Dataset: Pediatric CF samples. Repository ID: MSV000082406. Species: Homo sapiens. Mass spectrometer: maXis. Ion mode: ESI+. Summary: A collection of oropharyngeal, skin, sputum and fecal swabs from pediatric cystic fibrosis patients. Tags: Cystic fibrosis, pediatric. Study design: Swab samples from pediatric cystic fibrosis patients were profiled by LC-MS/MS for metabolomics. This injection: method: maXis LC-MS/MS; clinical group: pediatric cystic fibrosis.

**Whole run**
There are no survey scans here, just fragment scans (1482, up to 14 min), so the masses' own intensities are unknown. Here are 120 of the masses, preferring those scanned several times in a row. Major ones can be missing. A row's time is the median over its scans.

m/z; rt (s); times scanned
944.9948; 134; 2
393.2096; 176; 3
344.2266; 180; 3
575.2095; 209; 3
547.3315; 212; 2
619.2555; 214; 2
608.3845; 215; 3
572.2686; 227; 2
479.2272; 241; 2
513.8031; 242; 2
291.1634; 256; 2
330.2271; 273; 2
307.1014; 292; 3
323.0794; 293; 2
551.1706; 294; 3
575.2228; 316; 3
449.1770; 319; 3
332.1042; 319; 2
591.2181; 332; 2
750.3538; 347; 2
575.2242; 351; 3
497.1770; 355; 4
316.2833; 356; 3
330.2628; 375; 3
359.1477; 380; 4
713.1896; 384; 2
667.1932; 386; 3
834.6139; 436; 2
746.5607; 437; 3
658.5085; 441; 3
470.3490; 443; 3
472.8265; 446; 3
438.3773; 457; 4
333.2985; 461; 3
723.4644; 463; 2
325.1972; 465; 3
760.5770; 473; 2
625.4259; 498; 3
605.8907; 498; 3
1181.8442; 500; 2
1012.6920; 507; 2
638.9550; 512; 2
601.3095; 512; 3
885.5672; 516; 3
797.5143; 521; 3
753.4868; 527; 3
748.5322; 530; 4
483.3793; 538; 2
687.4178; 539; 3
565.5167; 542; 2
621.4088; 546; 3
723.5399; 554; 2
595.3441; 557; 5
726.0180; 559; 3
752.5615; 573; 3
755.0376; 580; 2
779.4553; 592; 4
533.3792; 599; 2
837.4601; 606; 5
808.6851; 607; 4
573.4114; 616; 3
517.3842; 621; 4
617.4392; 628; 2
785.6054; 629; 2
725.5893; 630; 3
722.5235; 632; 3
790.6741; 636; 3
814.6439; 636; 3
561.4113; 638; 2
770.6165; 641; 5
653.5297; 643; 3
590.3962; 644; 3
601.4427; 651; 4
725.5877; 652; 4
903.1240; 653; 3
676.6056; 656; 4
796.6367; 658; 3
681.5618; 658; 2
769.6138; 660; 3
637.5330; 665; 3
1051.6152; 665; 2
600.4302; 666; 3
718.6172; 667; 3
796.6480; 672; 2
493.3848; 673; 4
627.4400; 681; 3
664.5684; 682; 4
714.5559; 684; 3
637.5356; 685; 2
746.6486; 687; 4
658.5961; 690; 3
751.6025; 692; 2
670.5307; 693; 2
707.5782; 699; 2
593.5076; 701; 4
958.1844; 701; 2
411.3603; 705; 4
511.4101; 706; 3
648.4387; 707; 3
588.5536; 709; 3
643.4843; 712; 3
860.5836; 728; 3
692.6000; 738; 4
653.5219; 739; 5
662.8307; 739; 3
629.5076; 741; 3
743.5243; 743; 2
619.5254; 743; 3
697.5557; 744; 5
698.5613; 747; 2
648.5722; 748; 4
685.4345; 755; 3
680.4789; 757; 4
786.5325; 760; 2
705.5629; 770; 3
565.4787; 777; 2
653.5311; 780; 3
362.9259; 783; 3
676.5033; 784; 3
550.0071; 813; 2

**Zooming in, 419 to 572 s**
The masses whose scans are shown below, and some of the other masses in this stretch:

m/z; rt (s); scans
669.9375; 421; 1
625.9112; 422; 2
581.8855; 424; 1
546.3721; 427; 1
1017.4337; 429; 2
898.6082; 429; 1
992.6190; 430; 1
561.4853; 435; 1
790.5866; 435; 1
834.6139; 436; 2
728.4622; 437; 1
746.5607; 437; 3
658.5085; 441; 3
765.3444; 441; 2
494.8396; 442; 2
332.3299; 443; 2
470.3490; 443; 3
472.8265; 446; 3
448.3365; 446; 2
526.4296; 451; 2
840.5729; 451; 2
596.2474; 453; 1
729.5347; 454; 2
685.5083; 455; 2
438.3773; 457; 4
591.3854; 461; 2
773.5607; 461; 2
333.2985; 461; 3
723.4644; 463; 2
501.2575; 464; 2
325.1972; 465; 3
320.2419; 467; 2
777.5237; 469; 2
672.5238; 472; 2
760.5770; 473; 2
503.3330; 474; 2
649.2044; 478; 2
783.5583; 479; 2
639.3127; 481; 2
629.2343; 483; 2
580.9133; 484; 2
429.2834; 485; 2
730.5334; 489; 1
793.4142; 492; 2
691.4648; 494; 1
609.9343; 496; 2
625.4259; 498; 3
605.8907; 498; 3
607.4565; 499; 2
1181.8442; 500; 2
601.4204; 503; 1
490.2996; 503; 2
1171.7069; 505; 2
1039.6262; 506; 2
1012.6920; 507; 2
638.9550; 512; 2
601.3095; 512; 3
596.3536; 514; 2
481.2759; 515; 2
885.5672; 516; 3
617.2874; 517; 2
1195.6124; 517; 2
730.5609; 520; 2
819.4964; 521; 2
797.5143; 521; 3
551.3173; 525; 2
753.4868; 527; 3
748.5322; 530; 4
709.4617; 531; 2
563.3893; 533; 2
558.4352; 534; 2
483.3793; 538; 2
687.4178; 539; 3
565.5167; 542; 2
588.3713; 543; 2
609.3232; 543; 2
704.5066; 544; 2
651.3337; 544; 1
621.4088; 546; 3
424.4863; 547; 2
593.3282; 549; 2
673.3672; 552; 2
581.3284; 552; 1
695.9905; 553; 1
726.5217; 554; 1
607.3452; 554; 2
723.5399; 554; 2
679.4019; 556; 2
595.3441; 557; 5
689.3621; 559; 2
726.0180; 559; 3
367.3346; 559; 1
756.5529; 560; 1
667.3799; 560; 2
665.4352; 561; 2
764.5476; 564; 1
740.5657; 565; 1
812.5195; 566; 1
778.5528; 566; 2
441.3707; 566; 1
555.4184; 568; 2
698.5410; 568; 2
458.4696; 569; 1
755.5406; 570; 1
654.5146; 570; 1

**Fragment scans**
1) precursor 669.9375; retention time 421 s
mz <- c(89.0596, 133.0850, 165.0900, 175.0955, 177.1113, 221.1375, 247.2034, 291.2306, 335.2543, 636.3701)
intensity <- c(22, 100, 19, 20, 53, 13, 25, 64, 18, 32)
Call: Small ions: 89.0596 C4H9O2+. Possible markers: 89.0596 (polyethylene glycol unit).

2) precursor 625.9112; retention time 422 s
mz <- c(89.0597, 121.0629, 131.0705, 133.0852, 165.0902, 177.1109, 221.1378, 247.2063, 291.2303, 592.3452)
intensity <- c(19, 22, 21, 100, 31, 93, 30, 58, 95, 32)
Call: Small ions: 131.0705 C6H11O3+, 89.0597 C4H9O2+. Possible markers: 89.0597 (polyethylene glycol unit).

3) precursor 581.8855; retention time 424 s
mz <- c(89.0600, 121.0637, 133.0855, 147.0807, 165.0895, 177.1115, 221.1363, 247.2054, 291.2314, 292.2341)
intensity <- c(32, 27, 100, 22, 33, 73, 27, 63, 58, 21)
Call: Small ions: 89.0600 C4H9O2+. Possible markers: 89.0600 (polyethylene glycol unit).

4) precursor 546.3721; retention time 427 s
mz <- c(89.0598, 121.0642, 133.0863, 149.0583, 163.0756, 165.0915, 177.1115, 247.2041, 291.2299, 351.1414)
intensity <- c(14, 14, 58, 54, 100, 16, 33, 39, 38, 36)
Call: Small ions: 133.0863 C6H13O3+, 89.0598 C4H9O2+. Possible markers: 133.0863 (polyethylene glycol unit).

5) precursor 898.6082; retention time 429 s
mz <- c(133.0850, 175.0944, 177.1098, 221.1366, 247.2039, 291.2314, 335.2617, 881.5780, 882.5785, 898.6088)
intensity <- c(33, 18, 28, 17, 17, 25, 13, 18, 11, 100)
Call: Tentative composition C45H88NO16+. This scan alone may not settle the call. Estimated probability 0.74.
Fragment ions:
  133.0850 C6H13O3+
  221.1366 C10H21O5+
  247.2039 C17H27O+
  291.2314 C19H31O2+
  881.5780 C45H85O16+ loss of NH3
  882.5785 C44H84NO16+ loss of CH4
  898.6088 precursor

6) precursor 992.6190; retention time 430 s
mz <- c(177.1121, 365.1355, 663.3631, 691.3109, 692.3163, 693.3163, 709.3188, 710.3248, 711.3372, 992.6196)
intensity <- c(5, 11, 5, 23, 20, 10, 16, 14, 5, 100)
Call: Unassigned.

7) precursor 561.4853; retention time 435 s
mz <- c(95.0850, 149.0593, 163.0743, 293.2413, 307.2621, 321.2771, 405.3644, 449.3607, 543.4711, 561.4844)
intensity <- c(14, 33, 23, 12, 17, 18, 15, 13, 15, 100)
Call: Tentative composition C36H65O4+.

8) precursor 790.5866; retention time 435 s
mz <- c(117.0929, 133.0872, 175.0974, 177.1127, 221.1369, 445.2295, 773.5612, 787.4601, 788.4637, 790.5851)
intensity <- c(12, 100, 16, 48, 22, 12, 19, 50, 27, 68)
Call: Tentative composition C39H84NO14+. This scan alone may not settle the call.

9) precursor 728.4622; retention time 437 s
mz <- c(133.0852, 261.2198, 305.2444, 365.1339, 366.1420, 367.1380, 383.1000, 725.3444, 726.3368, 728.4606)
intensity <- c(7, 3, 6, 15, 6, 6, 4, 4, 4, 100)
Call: No confident match or formula.

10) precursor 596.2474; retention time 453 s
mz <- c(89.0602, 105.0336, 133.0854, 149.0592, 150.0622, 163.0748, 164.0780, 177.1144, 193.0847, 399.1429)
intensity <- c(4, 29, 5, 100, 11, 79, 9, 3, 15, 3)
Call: Ion C32H38NO10+, likely [M+NH4]+ of C32H34O10; structure open. Estimated probability 0.90.
Fragment ions:
  105.0336 C7H5O+
  133.0854 C6H13O3+
  149.0592 C9H9O2+
  163.0748 C10H11O2+
  193.0847 C11H13O3+

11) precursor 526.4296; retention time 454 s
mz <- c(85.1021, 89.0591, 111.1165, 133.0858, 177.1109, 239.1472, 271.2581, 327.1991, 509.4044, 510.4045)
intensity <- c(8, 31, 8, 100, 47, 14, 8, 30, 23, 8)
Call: Ion C27H60NO8+, likely [M+NH4]+ of C27H56O8; structure open. Estimated probability 0.92. Likely class: Organooxygen compounds.
Possible structures for C27H56O8 [M+NH4]+ (probability):
  17% CCCCCCCCCCCCCOCCOCCOCCOCCOCCOCCOCCO
  9% CCCCCCCCCCCC(C)OCCOCCOCCOCCOCCOCCOCCO (in silico)
  74% something else
Fragment ions:
  111.1165 C8H15+
  239.1472 C10H23O6+
  327.1991 C14H31O8+ loss of C13H29N
  509.4044 C27H57O8+ loss of NH3

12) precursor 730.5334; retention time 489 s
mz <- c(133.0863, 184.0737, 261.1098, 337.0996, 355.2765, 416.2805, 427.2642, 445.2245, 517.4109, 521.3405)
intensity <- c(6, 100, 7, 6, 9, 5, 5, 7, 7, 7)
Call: Fragments are those of a phosphatidylcholine. Mass fits PC 32:2, C40H76NO8P, as [M+H]+.
Fragment ions:
  184.0737 C5H15NO4P+
  261.1098 C8H22O7P+

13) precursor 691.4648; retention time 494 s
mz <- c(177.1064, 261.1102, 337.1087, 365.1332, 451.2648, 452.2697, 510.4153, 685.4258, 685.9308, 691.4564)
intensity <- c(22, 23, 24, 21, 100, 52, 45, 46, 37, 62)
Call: Unknown.

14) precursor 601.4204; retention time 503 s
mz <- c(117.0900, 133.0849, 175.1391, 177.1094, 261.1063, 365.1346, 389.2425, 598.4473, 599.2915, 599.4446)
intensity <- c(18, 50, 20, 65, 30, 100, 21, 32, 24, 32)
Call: No confident match or formula.

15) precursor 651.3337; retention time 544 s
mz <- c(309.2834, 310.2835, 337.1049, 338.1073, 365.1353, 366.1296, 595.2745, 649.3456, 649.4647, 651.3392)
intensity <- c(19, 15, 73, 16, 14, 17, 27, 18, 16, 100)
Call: No annotation.

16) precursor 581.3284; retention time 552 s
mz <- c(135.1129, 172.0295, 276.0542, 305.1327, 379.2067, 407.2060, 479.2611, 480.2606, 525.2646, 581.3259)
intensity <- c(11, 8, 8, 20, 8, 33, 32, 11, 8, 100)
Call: Mass differences fit C4H8 to 525.2646.

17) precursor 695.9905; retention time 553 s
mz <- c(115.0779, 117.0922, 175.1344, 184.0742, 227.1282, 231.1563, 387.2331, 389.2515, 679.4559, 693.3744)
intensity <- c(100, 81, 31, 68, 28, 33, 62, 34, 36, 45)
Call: Unknown.

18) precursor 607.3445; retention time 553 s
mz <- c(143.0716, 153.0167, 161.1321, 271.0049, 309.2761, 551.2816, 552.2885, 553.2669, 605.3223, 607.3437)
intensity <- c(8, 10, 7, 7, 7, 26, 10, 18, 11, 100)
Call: Mass differences fit C4H8 to 551.2816. Small ions: 161.1321 C12H17+.

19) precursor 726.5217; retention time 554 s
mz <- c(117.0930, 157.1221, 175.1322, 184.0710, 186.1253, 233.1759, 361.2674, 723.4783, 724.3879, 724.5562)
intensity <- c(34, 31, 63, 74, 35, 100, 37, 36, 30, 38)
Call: Small ions: 157.1221 C9H17O2+.

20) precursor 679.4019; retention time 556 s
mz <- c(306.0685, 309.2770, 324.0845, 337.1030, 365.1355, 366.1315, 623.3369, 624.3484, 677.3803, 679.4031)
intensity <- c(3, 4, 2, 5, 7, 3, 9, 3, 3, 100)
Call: Not annotated.

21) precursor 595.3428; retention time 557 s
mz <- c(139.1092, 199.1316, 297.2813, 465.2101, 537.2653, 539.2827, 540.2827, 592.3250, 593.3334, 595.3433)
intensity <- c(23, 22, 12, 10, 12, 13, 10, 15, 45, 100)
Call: Mass differences fit C4H8 to 539.2827.

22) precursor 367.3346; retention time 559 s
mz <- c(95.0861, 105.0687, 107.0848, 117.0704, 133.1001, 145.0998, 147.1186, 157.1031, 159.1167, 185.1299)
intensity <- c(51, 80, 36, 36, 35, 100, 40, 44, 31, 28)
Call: The ion is C27H43+. Estimated probability 0.98.
Possible structures (probability):
  9% 7alpha-Hydroxycholesterol, CC(C)CCCC(C)C1CCC2C3C(O)C=C4CC(O)CCC4(C)C3CCC12C as [M+H-2H2O]+
  4% CC(C)CCCC(C)C1CCC2C3C=CC4=CC=CCC4(C)C3CCC12C as [M+H]+
  87% something else
Fragment ions:
  95.0861 C7H11+
  105.0687 C8H9+
  107.0848 C8H11+
  117.0704 C9H9+
  133.1001 C10H13+
  145.0998 C11H13+
  159.1167 C12H15+

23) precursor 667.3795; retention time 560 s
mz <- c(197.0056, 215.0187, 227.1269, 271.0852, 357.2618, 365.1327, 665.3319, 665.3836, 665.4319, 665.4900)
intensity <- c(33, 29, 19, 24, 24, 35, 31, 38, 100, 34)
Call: Tentative composition C37H56NaO9+.

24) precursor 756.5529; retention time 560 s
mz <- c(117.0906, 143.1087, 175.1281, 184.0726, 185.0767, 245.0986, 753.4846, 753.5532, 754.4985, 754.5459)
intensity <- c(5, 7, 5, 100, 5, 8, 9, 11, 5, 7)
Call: PC 34:3, C42H78NO8P, [M+H]+; phosphatidylcholine by its class-specific fragments.
Fragment ions:
  117.0906 C6H13O2+
  184.0726 C5H15NO4P+

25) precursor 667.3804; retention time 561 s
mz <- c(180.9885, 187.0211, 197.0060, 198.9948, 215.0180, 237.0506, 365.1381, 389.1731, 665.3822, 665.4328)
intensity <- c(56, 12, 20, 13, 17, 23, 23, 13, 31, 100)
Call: Tentative composition C37H56NaO9+. This scan alone may not settle the call.

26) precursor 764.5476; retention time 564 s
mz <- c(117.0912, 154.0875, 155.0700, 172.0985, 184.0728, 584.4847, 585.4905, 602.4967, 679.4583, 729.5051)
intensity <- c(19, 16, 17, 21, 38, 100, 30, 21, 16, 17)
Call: Mass differences fit C6H10O5 to 602.4967, C6H12O6 to 584.4847. Small ions: 155.0700 C8H11O3+, 117.0912 C6H13O2+.

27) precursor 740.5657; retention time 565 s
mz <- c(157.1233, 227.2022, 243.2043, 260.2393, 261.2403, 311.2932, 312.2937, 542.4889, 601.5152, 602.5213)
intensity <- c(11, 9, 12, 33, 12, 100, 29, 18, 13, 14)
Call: Tentative composition C42H78NO9+. This scan alone may not settle the call. Estimated probability 0.76.
Fragment ions:
  311.2932 C20H39O2+
  601.5152 C39H69O4+ loss of C3H9NO5

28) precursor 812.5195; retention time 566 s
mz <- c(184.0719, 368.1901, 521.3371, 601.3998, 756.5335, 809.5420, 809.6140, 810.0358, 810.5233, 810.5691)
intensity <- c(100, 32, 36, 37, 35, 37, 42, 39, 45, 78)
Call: Formula only (level 4): ion C47H75NO8P+; adduct uncertain.
Fragment ions:
  184.0719 C5H15NO4P+
  521.3371 C30H50O5P+
  601.3998 C36H58O5P+
  756.5335 C45H75NO6P+ loss of C2O2

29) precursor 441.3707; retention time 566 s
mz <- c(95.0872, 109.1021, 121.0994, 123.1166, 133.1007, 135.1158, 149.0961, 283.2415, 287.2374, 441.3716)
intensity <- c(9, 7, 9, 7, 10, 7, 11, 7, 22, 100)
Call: The ion is C30H49O2+.

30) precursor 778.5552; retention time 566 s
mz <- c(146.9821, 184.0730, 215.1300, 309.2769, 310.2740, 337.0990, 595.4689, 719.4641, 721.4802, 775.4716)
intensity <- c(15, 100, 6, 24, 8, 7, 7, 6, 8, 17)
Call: Likely the lipid PC 33:1;O2 (C41H80NO10P, [M+H]+). Estimated probability 0.74.
Fragment ions:
  184.0730 C5H15NO4P+
  309.2769 C20H37O2+
  310.2740 C19H36NO2+

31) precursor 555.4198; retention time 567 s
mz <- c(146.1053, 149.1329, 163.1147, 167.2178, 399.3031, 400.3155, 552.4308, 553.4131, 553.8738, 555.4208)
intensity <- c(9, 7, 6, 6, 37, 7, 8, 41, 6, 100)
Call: Small ions: 149.1329 C11H17+.

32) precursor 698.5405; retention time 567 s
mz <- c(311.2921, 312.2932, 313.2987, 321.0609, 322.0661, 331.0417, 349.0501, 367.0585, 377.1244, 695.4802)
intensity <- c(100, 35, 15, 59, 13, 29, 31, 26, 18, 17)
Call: Ion C36H76NO11+, likely [M+NH4]+ of C36H72O11; structure open.

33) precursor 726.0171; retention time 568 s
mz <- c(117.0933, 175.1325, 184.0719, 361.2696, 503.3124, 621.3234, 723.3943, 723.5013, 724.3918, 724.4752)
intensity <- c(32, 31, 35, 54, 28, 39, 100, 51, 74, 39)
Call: Unknown.

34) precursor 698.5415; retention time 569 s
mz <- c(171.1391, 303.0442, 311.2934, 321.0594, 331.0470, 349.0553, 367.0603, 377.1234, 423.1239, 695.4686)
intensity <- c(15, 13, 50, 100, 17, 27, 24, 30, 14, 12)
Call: Tentative composition C36H76NO11+. This scan alone may not settle the call.

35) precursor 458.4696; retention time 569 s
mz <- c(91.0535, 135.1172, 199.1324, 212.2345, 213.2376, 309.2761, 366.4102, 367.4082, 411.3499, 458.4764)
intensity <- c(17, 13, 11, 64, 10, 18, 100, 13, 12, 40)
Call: Ion C32H60N+, likely [M]+ of C32H60N; structure open. Estimated probability 0.74. Likely class: Benzene and substituted derivatives.
Possible structures for C32H60N [M]+ (probability):
  38% benzyl-didodecyl-methylazanium, CCCCCCCCCCCC[N+](C)(CCCCCCCCCCCC)Cc1ccccc1
  9% benzyl-dimethyl-tricosylazanium, CCCCCCCCCCCCCCCCCCCCCCC[N+](C)(C)Cc1ccccc1
  53% something else
Fragment ions:
  91.0535 C7H7+
  135.1172 C10H15+
  366.4102 C25H52N+ loss of C7H8

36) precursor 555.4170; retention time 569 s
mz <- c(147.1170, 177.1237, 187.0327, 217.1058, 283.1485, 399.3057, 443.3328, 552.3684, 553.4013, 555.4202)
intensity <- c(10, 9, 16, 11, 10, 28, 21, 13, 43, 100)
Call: Small ions: 147.1170 C11H15+.

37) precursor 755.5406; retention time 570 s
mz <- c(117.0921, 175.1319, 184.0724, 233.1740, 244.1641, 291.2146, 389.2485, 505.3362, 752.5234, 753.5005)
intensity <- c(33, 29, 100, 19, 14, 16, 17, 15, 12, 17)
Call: Unassigned.

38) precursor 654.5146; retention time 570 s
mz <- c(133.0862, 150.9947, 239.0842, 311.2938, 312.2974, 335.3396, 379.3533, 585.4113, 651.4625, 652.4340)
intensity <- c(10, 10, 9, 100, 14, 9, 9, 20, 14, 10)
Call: Ion C34H72NO10+, likely [M+NH4]+ of C34H68O10; structure open. Estimated probability 0.74.
Possible structures for C34H68O10 [M+NH4]+ (probability):
  38% CCCCCCCCCCCCCCCCCC(=O)OCCOCCOCCOCCOCCOCCOCCOCCO
  62% something else
Fragment ions:
  311.2938 C20H39O2+

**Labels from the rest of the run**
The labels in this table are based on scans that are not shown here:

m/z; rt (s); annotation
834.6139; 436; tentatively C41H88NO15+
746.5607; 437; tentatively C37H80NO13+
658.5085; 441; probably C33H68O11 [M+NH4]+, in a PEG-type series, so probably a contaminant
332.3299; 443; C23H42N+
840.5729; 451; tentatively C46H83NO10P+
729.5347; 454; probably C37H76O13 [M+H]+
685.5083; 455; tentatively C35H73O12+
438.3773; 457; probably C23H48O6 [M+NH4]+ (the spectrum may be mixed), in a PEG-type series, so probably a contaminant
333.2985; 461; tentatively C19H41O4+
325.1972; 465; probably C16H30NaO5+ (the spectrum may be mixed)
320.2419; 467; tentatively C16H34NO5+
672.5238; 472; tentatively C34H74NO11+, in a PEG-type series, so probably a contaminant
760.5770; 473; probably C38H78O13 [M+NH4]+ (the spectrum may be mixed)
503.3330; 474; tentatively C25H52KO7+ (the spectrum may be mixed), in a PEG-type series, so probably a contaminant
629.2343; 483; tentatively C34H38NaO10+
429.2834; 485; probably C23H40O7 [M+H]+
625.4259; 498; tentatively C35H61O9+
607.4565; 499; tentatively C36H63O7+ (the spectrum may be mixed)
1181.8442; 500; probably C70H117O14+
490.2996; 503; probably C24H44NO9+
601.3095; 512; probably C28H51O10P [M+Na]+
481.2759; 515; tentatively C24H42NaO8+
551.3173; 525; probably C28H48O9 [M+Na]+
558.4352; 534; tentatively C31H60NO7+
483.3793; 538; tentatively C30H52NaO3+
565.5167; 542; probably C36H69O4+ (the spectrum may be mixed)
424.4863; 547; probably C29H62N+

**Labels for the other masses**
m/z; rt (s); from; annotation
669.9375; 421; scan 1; unlabelled
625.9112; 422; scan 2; unlabelled
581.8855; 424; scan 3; unlabelled
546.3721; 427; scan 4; unlabelled
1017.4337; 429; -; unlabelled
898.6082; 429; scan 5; tentatively C45H88NO16+
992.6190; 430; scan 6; unlabelled
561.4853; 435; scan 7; tentatively C36H65O4+
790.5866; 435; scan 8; tentatively C39H84NO14+
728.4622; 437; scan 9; unlabelled
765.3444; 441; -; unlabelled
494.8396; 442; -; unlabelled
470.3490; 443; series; likely an ethoxylated polymer, in a series 44.026 Da apart in neutral mass
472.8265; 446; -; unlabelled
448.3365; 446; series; likely an ethoxylated polymer, in a series 44.026 Da apart in neutral mass
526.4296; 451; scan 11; probably C27H56O8 [M+NH4]+, in a PEG-type series, so probably a contaminant
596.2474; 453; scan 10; probably C32H34O10 [M+NH4]+
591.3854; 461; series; likely an ethoxylated polymer, in a series 44.026 Da apart in neutral mass
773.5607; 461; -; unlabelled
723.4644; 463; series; likely an ethoxylated polymer, in a series 44.026 Da apart in neutral mass
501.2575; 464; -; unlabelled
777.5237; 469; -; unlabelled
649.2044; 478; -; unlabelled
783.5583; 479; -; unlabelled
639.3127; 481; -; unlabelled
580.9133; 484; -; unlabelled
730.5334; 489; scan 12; PC 32:2, C40H76NO8P [M+H]+
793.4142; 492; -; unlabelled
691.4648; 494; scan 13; unlabelled
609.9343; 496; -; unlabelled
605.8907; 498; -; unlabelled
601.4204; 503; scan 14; unlabelled
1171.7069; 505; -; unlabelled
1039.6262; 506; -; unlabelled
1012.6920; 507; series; likely an ethoxylated polymer, in a series 44.026 Da apart in neutral mass
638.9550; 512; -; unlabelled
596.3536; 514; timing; probably [M+NH4]+ of the molecule that gives 601.3095 (C28H51O10P)
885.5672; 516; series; likely an ethoxylated polymer, in a series 44.026 Da apart in neutral mass
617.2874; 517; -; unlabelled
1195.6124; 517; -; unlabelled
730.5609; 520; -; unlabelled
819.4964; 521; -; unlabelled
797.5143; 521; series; likely an ethoxylated polymer, in a series 44.026 Da apart in neutral mass
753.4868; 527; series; likely an ethoxylated polymer, in a series 44.026 Da apart in neutral mass
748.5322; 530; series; likely an ethoxylated polymer, in a series 44.026 Da apart in neutral mass
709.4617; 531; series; likely an ethoxylated polymer, in a series 44.026 Da apart in neutral mass
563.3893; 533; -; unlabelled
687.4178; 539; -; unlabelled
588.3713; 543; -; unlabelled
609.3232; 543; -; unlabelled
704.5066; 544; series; likely an ethoxylated polymer, in a series 44.026 Da apart in neutral mass
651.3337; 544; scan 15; unlabelled
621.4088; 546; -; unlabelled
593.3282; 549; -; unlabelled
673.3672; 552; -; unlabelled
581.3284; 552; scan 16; unlabelled
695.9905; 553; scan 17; unlabelled
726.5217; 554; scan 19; unlabelled
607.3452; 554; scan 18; unlabelled
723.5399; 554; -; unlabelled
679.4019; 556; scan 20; unlabelled
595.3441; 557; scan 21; unlabelled
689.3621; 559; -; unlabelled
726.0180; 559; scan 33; unlabelled
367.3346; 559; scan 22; C27H43+
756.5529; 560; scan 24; PC 34:3, C42H78NO8P [M+H]+
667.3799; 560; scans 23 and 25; tentatively C37H56NaO9+
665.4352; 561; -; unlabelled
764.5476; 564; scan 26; unlabelled
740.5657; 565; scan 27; tentatively C42H78NO9+
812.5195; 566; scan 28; C47H75NO8P+
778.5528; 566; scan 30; likely PC 33:1;O2, C41H80NO10P [M+H]+
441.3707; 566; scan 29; probably C30H49O2+
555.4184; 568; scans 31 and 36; unlabelled
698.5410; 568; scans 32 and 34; probably C36H72O11 [M+NH4]+
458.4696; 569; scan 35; probably C32H60N [M]+
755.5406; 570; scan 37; unlabelled
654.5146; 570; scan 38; probably C34H68O10 [M+NH4]+

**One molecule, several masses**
- At 512 s, 2 masses probably come from one molecule, C28H51O10P: 601.3095 [M+Na]+ and 596.3536 [M+NH4]+.